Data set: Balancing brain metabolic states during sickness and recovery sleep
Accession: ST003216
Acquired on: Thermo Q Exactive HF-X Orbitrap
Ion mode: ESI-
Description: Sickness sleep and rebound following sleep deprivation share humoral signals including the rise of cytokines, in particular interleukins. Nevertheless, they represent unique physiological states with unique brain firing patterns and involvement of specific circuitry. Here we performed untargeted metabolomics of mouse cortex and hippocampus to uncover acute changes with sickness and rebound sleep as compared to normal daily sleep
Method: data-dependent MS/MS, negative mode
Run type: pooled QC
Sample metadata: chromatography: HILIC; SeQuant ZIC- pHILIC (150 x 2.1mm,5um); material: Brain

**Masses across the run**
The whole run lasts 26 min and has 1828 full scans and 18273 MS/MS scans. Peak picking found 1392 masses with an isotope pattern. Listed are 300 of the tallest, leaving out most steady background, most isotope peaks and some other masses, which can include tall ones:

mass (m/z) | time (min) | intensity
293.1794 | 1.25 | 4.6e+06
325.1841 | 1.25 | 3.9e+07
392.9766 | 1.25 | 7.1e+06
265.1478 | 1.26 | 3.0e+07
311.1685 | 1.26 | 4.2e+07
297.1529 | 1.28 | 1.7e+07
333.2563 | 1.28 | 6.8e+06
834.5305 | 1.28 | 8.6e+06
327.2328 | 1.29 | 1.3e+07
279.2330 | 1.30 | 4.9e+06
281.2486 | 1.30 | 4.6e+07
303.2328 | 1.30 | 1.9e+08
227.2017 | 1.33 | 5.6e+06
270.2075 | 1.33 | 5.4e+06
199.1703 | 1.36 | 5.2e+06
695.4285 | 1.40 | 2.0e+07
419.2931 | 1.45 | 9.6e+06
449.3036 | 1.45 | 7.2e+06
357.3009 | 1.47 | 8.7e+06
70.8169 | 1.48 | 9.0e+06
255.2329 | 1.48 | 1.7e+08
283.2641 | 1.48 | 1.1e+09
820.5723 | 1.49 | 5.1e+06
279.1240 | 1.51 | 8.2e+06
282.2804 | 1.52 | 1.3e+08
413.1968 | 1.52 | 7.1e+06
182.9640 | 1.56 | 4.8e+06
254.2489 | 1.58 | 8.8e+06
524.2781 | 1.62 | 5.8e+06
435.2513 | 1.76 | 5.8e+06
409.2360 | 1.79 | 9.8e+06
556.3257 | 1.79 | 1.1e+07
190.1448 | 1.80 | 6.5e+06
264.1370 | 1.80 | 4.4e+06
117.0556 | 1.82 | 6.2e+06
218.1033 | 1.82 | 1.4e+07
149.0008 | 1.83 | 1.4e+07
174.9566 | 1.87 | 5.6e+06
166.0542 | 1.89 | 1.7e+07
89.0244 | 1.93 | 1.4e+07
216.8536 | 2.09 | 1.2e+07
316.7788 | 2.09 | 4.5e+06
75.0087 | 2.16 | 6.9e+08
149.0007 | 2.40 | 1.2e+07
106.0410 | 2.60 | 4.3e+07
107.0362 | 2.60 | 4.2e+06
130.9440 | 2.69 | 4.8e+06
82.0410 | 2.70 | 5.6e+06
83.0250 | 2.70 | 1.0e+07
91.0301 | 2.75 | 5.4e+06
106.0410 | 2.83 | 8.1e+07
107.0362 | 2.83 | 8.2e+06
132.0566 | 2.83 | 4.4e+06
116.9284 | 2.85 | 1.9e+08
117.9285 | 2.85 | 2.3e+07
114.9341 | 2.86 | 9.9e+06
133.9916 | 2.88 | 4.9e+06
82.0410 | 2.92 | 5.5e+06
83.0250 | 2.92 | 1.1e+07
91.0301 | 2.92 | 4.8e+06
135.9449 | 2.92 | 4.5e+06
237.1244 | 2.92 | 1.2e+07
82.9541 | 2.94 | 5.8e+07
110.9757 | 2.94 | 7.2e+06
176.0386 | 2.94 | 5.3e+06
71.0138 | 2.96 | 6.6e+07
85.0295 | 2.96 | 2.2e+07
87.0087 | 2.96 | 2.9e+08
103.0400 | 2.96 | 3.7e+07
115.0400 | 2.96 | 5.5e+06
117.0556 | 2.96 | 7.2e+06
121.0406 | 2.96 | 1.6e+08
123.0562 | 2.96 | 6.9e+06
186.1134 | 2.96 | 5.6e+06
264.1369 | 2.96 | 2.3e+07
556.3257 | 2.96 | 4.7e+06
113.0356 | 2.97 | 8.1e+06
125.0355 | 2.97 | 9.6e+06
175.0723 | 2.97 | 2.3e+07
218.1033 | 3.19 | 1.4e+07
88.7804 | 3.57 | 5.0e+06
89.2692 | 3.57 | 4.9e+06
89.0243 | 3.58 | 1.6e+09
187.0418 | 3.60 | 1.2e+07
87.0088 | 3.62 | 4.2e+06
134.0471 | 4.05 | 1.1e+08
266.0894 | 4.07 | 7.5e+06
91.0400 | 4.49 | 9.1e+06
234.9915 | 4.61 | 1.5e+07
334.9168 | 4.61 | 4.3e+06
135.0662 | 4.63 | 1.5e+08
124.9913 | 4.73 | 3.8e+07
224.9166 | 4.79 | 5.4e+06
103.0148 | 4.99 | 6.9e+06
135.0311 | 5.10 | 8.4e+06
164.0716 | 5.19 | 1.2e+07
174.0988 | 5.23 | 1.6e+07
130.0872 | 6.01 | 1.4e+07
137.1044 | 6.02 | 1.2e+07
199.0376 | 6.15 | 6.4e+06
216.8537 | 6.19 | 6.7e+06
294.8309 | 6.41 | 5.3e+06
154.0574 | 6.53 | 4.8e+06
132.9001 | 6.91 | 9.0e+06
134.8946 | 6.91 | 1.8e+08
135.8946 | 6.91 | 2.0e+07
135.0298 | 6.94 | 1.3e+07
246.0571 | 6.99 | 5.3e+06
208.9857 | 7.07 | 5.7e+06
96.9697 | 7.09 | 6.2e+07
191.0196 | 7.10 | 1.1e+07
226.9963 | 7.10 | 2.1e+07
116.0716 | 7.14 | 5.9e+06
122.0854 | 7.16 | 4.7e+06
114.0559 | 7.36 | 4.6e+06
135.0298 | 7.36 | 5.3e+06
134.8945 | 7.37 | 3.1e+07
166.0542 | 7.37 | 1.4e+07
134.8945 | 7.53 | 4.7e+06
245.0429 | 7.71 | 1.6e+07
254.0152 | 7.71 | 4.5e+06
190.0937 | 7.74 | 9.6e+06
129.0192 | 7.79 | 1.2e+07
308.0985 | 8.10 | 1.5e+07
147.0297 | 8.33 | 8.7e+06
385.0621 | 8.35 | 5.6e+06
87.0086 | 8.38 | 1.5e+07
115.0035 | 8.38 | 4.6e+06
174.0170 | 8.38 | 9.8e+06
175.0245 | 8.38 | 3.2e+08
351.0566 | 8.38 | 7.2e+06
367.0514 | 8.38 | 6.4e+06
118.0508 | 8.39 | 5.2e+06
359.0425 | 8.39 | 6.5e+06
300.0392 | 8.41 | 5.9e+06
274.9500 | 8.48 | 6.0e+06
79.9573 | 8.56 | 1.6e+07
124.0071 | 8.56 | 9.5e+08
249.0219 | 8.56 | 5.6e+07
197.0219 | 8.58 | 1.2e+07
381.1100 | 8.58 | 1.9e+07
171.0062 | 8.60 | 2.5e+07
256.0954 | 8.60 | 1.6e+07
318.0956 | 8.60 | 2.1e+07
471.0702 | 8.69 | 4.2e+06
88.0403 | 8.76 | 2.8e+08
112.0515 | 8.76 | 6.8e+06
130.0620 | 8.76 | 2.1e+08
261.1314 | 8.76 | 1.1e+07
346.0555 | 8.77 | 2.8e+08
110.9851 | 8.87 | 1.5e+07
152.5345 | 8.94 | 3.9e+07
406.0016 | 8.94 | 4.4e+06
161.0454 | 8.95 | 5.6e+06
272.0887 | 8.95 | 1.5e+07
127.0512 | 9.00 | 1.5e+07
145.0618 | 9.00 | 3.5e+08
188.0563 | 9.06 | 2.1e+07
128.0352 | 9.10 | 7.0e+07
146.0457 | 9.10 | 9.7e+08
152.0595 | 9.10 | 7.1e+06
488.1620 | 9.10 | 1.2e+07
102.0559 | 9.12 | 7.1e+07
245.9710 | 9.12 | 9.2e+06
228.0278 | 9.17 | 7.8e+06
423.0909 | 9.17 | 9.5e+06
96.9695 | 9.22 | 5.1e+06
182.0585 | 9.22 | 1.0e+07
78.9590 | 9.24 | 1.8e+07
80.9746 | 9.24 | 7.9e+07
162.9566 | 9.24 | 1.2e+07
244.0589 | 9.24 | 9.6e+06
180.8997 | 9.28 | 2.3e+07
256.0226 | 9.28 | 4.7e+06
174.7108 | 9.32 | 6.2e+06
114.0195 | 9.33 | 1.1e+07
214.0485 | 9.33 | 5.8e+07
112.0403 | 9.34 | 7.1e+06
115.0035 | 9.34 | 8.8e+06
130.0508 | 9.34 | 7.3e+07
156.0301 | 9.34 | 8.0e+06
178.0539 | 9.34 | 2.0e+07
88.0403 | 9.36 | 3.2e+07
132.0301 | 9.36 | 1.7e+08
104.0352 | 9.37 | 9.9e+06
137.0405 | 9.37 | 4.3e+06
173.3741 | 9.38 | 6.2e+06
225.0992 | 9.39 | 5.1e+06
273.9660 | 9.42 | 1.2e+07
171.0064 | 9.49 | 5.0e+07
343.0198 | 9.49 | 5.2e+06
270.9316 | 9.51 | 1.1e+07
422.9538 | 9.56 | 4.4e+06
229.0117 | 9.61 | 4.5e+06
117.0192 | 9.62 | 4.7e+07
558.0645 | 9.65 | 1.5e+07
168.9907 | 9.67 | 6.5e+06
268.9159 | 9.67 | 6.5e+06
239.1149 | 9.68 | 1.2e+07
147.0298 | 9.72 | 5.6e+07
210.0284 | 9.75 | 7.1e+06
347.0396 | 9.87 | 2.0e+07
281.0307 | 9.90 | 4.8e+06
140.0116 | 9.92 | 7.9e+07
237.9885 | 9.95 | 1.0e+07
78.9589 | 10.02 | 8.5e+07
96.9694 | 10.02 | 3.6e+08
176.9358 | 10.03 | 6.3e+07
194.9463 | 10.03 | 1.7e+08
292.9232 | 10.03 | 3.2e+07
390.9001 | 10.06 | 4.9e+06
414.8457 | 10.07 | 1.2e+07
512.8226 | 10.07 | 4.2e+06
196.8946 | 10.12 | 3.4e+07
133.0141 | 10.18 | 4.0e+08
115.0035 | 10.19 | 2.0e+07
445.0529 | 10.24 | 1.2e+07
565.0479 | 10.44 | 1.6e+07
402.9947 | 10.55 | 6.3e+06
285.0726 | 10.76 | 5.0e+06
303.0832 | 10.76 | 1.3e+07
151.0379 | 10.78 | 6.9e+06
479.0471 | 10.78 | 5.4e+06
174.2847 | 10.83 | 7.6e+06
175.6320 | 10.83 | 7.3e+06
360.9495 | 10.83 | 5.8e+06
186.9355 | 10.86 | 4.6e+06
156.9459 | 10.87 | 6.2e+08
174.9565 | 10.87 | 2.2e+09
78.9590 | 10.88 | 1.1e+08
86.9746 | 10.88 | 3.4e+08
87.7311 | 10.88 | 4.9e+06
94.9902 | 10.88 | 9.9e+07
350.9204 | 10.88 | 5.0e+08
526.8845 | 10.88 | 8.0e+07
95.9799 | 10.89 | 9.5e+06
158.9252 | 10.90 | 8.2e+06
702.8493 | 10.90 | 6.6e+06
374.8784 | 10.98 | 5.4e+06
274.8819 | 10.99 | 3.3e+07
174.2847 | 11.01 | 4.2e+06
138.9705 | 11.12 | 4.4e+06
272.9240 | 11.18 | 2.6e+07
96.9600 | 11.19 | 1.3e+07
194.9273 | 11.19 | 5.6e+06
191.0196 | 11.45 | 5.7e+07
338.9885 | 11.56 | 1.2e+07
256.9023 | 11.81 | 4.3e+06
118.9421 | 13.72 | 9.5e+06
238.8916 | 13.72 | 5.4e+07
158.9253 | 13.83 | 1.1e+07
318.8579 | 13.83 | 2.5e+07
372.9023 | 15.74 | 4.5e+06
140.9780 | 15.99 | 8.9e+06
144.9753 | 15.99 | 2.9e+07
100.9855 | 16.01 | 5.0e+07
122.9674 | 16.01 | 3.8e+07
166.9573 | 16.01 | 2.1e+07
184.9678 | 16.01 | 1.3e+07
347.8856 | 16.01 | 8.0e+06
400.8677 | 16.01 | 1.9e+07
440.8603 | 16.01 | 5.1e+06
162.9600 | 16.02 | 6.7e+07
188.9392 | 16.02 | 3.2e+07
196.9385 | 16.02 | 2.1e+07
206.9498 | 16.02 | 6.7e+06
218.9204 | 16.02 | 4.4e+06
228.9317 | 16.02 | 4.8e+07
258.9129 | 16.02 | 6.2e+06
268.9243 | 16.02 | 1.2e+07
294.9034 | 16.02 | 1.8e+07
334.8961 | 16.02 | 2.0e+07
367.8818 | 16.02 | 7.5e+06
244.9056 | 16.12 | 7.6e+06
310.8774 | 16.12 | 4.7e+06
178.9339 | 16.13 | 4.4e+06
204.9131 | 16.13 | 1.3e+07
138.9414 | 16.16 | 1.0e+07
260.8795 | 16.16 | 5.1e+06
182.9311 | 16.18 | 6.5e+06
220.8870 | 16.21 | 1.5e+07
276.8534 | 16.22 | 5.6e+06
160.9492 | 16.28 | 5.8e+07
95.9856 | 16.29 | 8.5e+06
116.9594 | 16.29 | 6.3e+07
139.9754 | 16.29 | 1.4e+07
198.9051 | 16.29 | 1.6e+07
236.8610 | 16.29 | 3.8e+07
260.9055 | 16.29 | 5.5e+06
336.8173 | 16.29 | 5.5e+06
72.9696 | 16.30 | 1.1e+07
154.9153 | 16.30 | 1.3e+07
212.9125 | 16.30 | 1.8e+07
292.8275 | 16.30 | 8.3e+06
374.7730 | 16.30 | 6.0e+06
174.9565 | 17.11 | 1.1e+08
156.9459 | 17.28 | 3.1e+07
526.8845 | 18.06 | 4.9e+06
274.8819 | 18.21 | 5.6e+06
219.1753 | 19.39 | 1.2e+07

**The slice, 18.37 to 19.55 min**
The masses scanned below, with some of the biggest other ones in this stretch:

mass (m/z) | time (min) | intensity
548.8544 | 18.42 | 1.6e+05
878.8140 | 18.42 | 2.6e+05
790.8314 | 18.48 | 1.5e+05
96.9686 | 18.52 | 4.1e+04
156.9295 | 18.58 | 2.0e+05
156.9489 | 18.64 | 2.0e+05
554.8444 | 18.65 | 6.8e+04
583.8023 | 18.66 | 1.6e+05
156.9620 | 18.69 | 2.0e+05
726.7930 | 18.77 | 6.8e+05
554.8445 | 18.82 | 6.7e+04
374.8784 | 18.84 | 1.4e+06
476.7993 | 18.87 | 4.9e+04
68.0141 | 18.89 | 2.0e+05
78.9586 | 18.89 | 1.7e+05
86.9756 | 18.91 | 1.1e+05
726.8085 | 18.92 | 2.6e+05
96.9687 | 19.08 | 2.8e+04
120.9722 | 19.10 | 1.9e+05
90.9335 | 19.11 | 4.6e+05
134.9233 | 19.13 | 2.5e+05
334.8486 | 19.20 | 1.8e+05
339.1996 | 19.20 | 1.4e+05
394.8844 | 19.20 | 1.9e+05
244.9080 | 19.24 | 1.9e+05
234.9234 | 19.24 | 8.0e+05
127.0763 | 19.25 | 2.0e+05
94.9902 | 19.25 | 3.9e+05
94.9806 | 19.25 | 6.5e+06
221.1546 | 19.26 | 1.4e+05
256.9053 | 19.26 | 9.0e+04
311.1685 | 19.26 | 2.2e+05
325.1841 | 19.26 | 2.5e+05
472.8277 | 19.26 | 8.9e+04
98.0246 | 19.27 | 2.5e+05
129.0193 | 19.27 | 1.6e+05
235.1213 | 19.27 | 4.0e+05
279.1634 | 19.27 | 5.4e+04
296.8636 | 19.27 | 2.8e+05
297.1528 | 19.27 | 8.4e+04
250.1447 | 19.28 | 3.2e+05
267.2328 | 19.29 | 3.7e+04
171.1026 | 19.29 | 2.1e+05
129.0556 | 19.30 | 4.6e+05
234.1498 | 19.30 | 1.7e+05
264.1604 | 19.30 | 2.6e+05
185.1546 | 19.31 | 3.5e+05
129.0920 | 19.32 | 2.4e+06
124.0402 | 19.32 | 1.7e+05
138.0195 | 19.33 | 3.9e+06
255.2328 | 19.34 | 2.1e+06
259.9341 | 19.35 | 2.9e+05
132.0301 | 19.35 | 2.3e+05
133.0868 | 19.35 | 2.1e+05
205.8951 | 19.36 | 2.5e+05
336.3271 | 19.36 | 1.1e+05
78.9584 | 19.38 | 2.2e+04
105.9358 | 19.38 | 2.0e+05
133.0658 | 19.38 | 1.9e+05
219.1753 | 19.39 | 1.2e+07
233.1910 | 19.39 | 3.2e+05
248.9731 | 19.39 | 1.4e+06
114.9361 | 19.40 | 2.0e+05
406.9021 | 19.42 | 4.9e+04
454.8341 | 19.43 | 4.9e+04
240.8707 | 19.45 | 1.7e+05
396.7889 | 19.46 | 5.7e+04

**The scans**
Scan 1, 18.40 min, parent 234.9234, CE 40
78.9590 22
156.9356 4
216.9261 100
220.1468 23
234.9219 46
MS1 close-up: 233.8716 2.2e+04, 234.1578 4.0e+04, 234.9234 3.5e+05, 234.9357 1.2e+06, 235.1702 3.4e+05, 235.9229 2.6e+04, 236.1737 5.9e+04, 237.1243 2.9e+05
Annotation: Reads as inorganic or metal-containing ion. Confidence 0.80. The spectrum may be mixed.

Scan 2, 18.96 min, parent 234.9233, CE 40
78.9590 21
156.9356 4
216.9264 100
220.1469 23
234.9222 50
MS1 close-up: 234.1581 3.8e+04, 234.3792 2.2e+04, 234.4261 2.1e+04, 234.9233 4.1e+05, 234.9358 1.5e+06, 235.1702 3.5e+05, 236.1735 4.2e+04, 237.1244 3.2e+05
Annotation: Reads as inorganic or metal-containing ion. Confidence 0.80. The spectrum may be mixed.

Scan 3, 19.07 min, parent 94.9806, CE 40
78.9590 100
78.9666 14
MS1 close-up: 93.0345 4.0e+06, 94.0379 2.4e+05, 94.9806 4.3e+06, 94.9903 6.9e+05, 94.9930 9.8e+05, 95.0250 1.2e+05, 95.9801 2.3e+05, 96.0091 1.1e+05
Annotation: Reads as inorganic or metal-containing ion. Confidence 0.80.

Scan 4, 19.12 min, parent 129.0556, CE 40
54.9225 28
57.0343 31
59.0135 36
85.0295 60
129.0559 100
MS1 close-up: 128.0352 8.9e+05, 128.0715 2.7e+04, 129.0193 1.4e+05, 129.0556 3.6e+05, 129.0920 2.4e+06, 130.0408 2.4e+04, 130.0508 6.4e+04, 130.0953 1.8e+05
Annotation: Composition C6H9O3-; not identified further. Confidence 1.00.
Fragment ions: 129.0559 precursor; 85.0295 C4H5O2- loss of C2H4O; 59.0135 C2H3O2- loss of C4H6O; 57.0343 C3H5O- loss of C3H4O2

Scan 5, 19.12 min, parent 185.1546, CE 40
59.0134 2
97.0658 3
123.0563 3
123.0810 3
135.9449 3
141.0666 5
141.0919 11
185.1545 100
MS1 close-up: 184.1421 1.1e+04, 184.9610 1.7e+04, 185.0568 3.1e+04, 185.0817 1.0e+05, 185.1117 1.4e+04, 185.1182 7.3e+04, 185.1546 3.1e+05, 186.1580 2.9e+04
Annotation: Ion C11H21O2-, likely [M-H]- of C11H22O2; structure open. Confidence 0.98. Class: Fatty Acyls.
Fragment ions: 185.1545 precursor; 141.0919 C8H13O2- loss of C3H8; 123.0810 C8H11O-; 97.0658 C6H9O- loss of C5H12O; 59.0134 C2H3O2-

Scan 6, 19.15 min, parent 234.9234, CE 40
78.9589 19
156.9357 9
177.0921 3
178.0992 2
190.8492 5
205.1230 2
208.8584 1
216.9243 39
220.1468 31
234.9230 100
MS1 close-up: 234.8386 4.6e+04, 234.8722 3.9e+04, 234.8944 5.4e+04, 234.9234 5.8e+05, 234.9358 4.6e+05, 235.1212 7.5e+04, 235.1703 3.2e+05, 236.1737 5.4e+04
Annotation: Reads as inorganic or metal-containing ion. Confidence 0.80. The spectrum may be mixed.

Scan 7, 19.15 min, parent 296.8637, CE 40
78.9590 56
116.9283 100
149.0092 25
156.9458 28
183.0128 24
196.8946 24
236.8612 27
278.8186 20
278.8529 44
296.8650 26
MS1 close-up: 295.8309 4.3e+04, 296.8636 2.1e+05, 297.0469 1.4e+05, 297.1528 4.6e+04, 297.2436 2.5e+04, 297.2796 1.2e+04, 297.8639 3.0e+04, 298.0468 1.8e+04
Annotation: Reads as inorganic or metal-containing ion. Confidence 0.80. The spectrum may be mixed.

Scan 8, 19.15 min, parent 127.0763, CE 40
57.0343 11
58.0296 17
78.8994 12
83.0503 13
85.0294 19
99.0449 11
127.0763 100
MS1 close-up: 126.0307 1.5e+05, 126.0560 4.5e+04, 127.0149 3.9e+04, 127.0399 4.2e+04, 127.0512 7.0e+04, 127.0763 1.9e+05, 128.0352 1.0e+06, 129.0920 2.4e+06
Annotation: Ion C7H11O2-, likely [M-H]- of C7H12O2; structure open. Confidence 0.99.
Fragment ions: 127.0763 precursor; 99.0449 C5H7O2- loss of C2H4; 85.0294 C4H5O2- loss of C3H6; 83.0503 C5H7O- loss of C2H4O; 57.0343 C3H5O- loss of C4H6O
Candidates for C7H12O2 [M-H]-, with the chance of each: Cyclohexanecarboxylic acid, O=C(O)C1CCCCC1 5%; 2,2-dimethyl-4-pentenoic acid, C=CCC(C)(C)C(=O)O 5%; 1,3-dimethylcyclobutane-1-carboxylic acid, CC1CC(C)(C(=O)O)C1 5%; 1,2-dimethylcyclobutane-1-carboxylic acid, CC1CCC1(C)C(=O)O 4%; 2-heptenoic acid, CCCCC=CC(=O)O 3%; other 78%

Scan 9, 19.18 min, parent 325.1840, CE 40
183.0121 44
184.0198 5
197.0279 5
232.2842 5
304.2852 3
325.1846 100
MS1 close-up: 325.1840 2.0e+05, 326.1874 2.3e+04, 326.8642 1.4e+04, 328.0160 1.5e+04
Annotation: Ion C18H29O3S-, likely [M-H]- of C18H30O3S; structure open. Confidence 0.98. Class: Benzene and substituted derivatives.
Fragment ions: 325.1846 precursor; 197.0279 C9H9O3S-; 184.0198 C8H8O3S-•; 183.0121 C8H7O3S-

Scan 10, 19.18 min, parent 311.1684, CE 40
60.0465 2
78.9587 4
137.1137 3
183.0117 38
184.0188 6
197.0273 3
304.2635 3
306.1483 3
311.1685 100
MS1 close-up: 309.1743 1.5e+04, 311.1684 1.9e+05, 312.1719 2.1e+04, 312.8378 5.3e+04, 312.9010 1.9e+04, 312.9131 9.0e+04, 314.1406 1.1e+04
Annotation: Best ion formula, uncertain: C17H27O3S-. The call may need more than this one scan. Confidence 0.84.
Fragment ions: 311.1685 precursor; 197.0273 C9H9O3S-; 184.0188 C8H8O3S-•; 183.0117 C8H7O3S-

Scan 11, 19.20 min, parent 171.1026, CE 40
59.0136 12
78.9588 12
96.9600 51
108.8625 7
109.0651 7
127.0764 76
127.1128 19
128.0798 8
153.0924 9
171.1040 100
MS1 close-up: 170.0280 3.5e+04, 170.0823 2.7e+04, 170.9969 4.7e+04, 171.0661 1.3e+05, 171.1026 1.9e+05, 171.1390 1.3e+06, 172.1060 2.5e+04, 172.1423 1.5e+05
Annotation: Best ion formula, uncertain: C9H15O3-. Confidence 0.90. The spectrum may be mixed.
Fragment ions: 171.1040 precursor; 153.0924 C9H13O2- loss of H2O; 127.1128 C8H15O- loss of CO2; 127.0764 C7H11O2- loss of C2H4O; 109.0651 C7H9O- loss of C2H6O2; 59.0136 C2H3O2-

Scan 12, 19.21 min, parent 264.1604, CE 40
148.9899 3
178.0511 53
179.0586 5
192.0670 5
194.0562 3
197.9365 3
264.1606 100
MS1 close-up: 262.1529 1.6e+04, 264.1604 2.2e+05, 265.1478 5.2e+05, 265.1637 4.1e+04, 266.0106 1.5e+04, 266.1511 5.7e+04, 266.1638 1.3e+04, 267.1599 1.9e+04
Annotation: Ion C15H22NO3-, likely [M-H]- of C15H23NO3; structure open. Confidence 0.98.
Fragment ions: 264.1606 precursor; 192.0670 C10H10NO3- loss of C5H12; 178.0511 C9H8NO3- loss of C6H14

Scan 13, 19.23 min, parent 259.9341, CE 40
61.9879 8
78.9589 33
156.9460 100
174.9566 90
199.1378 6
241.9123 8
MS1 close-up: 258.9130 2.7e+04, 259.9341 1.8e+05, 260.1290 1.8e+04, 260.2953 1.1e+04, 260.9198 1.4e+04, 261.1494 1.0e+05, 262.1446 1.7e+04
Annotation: Reads as inorganic or metal-containing ion. Confidence 0.80.

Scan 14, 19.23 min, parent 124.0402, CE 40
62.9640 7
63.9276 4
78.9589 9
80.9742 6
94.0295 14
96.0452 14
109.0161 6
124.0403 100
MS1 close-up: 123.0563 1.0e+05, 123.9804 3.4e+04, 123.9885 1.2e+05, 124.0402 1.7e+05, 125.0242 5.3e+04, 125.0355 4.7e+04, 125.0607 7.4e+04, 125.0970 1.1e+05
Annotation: Composition C6H6NO2-; not identified further. Confidence 1.00.
Fragment ions: 124.0403 precursor; 109.0161 C5H3NO2-•; 96.0452 C5H6NO- loss of CO; 94.0295 C5H4NO- loss of CH2O

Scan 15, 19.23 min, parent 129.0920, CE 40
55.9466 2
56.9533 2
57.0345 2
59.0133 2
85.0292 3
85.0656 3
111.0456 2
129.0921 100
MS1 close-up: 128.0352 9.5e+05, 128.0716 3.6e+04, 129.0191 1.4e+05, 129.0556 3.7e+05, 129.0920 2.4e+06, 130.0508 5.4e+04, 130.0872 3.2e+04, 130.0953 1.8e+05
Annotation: Ion C7H13O2-, likely [M-H]- of C7H14O2; structure open. Confidence 0.94.
Fragment ions: 129.0921 precursor; 85.0656 C5H9O- loss of C2H4O; 85.0292 C4H5O2- loss of C3H8; 59.0133 C2H3O2- loss of C5H10; 57.0345 C3H5O- loss of C4H8O

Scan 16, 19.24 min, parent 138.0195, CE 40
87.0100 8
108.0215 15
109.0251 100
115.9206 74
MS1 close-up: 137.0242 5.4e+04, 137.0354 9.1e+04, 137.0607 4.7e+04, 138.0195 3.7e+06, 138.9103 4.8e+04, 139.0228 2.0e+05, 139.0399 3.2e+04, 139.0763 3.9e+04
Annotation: Ion C6H4NO3-, likely [M-H]- of C6H5NO3; structure open. Much of the strong signal is not assigned to this ion.

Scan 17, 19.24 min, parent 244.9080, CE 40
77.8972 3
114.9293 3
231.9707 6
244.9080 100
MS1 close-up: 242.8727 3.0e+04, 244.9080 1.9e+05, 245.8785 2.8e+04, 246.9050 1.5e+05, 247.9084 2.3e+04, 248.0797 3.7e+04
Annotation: Best ion formula, uncertain: C8Cl3N2O-.

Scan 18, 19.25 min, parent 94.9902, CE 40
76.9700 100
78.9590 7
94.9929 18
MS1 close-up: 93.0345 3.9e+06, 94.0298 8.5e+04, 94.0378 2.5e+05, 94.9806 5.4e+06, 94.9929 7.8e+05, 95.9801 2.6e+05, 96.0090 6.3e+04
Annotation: Best ion formula, uncertain: CH4O3P-. Much of the strong signal is not assigned to this ion. The spectrum may be mixed.

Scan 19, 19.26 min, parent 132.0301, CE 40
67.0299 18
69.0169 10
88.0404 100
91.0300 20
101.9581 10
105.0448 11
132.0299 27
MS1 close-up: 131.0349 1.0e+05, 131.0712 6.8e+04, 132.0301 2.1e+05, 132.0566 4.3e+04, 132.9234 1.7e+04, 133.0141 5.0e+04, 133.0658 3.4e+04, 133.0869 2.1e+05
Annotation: Composition C4H6NO4-; not identified further. Confidence 1.00. Class: Carboxylic acids and derivatives.
Fragment ions: 132.0299 precursor; 88.0404 C3H6NO2- loss of CO2

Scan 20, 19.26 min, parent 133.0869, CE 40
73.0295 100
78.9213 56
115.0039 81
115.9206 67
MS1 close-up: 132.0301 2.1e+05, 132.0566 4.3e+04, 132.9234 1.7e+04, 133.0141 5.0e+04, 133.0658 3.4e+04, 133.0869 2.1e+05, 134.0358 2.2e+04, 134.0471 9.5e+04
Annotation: Ion C6H13O3-, likely [M-H]- of C6H14O3; structure open.

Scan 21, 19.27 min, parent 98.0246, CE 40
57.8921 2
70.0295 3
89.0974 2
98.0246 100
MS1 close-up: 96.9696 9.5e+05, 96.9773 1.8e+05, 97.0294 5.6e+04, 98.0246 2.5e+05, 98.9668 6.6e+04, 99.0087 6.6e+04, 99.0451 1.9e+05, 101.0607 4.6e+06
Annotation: Ion C4H4NO2-, likely [M-H]- of C4H5NO2; structure open.

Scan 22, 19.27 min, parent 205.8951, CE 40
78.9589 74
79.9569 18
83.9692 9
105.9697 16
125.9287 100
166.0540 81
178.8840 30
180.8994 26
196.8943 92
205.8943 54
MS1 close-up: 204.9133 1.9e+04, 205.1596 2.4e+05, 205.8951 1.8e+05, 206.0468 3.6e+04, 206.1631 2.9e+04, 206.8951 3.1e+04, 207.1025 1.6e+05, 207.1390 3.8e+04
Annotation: Reads as inorganic or metal-containing ion. Confidence 0.80.

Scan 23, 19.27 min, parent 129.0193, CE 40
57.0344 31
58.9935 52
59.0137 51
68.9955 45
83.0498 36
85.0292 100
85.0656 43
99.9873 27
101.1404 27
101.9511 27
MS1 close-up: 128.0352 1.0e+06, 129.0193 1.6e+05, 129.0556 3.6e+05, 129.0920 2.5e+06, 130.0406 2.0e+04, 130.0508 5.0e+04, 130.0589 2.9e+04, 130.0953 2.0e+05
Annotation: Composition C5H5O4-; not identified further. The spectrum may be mixed.

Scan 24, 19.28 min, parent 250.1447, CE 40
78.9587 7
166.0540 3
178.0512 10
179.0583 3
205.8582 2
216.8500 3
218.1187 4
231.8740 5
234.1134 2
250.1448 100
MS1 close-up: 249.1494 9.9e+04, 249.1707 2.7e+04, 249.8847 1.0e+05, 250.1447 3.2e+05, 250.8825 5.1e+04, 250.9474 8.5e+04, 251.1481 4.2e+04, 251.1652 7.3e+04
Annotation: Best ion formula, uncertain: C14H20NO3-. The call may need more than this one scan.

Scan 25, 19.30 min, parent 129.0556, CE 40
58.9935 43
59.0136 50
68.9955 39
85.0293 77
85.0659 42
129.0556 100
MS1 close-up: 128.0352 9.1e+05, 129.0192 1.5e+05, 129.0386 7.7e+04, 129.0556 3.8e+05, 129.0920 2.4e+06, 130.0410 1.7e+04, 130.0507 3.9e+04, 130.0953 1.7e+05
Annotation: Composition C6H9O3-; not identified further. Confidence 1.00.
Fragment ions: 129.0556 precursor; 85.0659 C5H9O- loss of CO2; 85.0293 C4H5O2- loss of C2H4O; 59.0136 C2H3O2- loss of C4H6O

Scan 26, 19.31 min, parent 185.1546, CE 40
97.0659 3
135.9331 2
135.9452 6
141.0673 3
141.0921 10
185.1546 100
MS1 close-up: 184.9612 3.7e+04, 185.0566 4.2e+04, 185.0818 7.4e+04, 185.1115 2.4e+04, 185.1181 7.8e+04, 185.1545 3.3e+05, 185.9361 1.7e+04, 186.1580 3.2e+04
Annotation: Ion C11H21O2-, likely [M-H]- of C11H22O2; structure open. Confidence 0.99. Class: Fatty Acyls.
Fragment ions: 185.1546 precursor; 141.0921 C8H13O2- loss of C3H8; 97.0659 C6H9O- loss of C5H12O

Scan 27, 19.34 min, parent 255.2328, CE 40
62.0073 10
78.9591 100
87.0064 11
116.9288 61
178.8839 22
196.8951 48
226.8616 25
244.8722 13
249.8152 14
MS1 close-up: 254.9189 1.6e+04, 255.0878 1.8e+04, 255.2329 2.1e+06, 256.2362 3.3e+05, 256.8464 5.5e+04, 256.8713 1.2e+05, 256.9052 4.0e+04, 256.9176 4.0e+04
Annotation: Best ion formula, uncertain: C16H31O2-. This scan alone may not settle the call. Much of the strong signal is not assigned to this ion.

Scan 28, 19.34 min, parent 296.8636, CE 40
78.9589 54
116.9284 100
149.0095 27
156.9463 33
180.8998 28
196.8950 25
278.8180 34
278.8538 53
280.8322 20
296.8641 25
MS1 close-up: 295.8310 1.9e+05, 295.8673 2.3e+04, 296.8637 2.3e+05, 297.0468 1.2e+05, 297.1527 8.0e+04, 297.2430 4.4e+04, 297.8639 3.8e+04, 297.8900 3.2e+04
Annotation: Reads as inorganic or metal-containing ion. Confidence 0.80. The spectrum may be mixed.

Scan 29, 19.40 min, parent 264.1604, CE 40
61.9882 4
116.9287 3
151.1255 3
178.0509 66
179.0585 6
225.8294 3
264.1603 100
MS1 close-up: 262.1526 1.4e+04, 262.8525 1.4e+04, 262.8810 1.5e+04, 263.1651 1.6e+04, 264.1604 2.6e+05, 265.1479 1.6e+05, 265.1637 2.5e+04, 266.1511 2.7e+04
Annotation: Best ion formula, uncertain: C15H22NO3-. Confidence 0.68.
Fragment ions: 264.1603 precursor; 178.0509 C9H8NO3- loss of C6H14

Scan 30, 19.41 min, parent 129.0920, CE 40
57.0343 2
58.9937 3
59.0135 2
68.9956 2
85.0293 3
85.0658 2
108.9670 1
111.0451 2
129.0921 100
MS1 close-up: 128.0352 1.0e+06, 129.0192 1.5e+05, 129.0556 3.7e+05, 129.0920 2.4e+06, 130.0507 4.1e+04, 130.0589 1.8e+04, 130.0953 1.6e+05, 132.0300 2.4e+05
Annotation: Ion C7H13O2-, likely [M-H]- of C7H14O2; structure open. Confidence 0.97. Class: Fatty Acyls.
Fragment ions: 129.0921 precursor; 85.0658 C5H9O- loss of C2H4O; 85.0293 C4H5O2- loss of C3H8; 59.0135 C2H3O2- loss of C5H10; 57.0343 C3H5O- loss of C4H8O
Candidates for C7H14O2 [M-H]-, with the chance of each: 3,4-dimethyl valeric acid, CC(C)C(C)CC(=O)O 4%; 2-Ethyl-2-methylbutanoic acid, CCC(C)(CC)C(=O)O 4%; 2,2-Dimethylpentanoic acid, CCCC(C)(C)C(=O)O 4%; other 88%

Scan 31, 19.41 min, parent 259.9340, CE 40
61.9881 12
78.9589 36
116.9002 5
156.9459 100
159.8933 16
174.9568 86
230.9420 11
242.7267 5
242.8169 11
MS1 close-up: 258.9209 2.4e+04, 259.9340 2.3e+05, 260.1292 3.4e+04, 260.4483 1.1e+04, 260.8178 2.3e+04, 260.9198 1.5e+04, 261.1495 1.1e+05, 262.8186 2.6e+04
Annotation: Reads as inorganic or metal-containing ion. Confidence 0.80.

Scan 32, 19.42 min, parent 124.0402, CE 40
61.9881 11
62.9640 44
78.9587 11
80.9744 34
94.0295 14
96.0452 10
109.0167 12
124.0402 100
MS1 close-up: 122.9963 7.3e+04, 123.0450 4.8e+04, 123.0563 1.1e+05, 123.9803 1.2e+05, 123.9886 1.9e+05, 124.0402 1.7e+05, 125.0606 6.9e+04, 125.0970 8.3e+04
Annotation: Composition C6H6NO2-; not identified further. The spectrum may be mixed.

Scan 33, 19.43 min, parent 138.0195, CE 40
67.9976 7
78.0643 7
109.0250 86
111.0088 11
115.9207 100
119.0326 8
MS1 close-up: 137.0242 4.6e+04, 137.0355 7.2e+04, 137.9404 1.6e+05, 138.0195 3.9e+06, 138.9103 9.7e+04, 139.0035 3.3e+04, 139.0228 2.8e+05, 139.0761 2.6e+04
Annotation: Ion C6H4NO3-, likely [M-H]- of C6H5NO3; structure open. Much of the strong signal is not assigned to this ion.

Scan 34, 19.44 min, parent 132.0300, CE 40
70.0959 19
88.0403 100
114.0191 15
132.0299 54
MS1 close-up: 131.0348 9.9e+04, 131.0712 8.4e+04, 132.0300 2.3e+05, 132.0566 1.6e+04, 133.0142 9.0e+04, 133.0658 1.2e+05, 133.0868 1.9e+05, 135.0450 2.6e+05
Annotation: Composition C4H6NO4-; not identified further. Confidence 1.00.
Fragment ions: 132.0299 precursor; 114.0191 C4H4NO3- loss of H2O; 88.0403 C3H6NO2- loss of CO2

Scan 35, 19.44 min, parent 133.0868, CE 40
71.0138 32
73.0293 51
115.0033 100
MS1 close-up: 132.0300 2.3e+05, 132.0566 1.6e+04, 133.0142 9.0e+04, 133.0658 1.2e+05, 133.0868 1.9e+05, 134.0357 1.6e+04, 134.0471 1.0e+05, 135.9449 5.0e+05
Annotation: Composition C6H13O3-; not identified further. The spectrum may be mixed.

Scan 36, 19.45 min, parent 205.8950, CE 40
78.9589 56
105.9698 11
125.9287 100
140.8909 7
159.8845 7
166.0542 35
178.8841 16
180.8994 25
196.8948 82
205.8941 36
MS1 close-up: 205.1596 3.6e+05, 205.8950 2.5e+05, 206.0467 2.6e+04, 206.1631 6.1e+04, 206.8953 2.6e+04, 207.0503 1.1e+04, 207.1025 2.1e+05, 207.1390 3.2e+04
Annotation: Reads as inorganic or metal-containing ion. Confidence 0.80.

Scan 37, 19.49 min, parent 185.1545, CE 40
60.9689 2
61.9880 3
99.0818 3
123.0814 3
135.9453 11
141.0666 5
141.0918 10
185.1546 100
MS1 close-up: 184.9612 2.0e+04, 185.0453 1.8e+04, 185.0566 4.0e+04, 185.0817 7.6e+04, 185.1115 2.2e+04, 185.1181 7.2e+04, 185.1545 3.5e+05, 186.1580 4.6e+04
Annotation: Composition C11H21O2-; not identified further.

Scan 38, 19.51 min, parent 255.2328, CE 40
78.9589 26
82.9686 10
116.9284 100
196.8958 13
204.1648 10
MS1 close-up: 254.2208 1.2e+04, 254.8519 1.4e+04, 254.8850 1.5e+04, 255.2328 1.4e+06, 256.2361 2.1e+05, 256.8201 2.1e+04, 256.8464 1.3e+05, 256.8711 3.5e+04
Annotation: Best ion formula, uncertain: C16H31O2-. This scan alone may not settle the call. Much of the strong signal is not assigned to this ion.

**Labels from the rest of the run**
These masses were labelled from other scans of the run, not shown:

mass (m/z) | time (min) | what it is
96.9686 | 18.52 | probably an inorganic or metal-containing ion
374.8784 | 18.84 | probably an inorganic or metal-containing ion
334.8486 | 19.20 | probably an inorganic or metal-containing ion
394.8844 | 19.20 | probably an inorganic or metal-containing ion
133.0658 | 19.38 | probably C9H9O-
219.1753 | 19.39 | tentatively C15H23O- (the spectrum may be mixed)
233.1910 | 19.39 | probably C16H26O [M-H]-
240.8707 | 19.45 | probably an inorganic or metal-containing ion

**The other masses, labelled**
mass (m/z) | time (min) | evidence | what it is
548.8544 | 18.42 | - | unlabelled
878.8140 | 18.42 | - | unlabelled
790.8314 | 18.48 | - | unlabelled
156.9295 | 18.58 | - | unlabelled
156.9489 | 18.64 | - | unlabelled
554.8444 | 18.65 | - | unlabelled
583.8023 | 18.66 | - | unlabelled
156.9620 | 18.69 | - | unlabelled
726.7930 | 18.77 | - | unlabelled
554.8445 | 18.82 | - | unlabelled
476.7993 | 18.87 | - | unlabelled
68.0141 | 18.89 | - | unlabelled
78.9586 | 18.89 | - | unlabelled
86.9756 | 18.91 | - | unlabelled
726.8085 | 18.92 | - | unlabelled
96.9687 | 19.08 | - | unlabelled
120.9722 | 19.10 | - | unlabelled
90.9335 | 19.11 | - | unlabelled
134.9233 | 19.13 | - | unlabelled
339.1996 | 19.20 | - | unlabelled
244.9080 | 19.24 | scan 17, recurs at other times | tentatively C8Cl3N2O- (perhaps background, or a peak's tail)
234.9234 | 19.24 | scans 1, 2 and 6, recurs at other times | probably an inorganic or metal-containing ion (perhaps background, or a peak's tail)
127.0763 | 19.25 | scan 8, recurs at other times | probably C7H12O2 [M-H]- (perhaps background, or a peak's tail)
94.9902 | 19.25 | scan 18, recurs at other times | tentatively CH4O3P- (the spectrum may be mixed) (perhaps background, or a peak's tail)
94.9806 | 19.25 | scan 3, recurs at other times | probably an inorganic or metal-containing ion (perhaps background, or a peak's tail)
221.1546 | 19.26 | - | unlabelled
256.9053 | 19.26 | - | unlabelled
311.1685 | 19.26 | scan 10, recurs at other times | tentatively C17H27O3S- (perhaps background, or a peak's tail)
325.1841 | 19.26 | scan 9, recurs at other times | probably C18H30O3S [M-H]- (perhaps background, or a peak's tail)
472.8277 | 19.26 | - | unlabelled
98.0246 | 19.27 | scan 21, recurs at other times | probably C4H5NO2 [M-H]- (perhaps background, or a peak's tail)
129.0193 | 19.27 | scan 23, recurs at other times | probably C5H5O4- (the spectrum may be mixed) (perhaps background, or a peak's tail)
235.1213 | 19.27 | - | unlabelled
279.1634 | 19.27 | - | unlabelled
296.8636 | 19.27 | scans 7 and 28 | probably an inorganic or metal-containing ion
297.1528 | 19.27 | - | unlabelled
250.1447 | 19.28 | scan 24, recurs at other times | tentatively C14H20NO3- (perhaps background, or a peak's tail)
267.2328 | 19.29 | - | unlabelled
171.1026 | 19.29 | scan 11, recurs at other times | tentatively C9H15O3- (the spectrum may be mixed) (perhaps background, or a peak's tail)
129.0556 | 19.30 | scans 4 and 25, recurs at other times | C6H9O3- (perhaps background, or a peak's tail)
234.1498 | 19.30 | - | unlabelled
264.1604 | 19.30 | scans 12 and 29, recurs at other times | probably C15H23NO3 [M-H]- (perhaps background, or a peak's tail)
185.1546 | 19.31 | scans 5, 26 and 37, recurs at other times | probably C11H22O2 [M-H]- (perhaps background, or a peak's tail)
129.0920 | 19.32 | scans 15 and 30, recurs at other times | probably C7H14O2 [M-H]- (perhaps background, or a peak's tail)
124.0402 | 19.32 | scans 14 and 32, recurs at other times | C6H6NO2- (perhaps background, or a peak's tail)
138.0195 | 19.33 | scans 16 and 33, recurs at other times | probably C6H5NO3 [M-H]- (the spectrum may be mixed) (perhaps background, or a peak's tail)
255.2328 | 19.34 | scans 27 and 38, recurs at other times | tentatively C16H31O2- (the spectrum may be mixed) (perhaps background, or a peak's tail)
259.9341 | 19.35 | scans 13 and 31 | probably an inorganic or metal-containing ion
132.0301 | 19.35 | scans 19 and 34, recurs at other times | C4H6NO4- (perhaps background, or a peak's tail)
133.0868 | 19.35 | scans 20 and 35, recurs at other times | probably C6H14O3 [M-H]- (perhaps background, or a peak's tail)
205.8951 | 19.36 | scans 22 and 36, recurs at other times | probably an inorganic or metal-containing ion (perhaps background, or a peak's tail)
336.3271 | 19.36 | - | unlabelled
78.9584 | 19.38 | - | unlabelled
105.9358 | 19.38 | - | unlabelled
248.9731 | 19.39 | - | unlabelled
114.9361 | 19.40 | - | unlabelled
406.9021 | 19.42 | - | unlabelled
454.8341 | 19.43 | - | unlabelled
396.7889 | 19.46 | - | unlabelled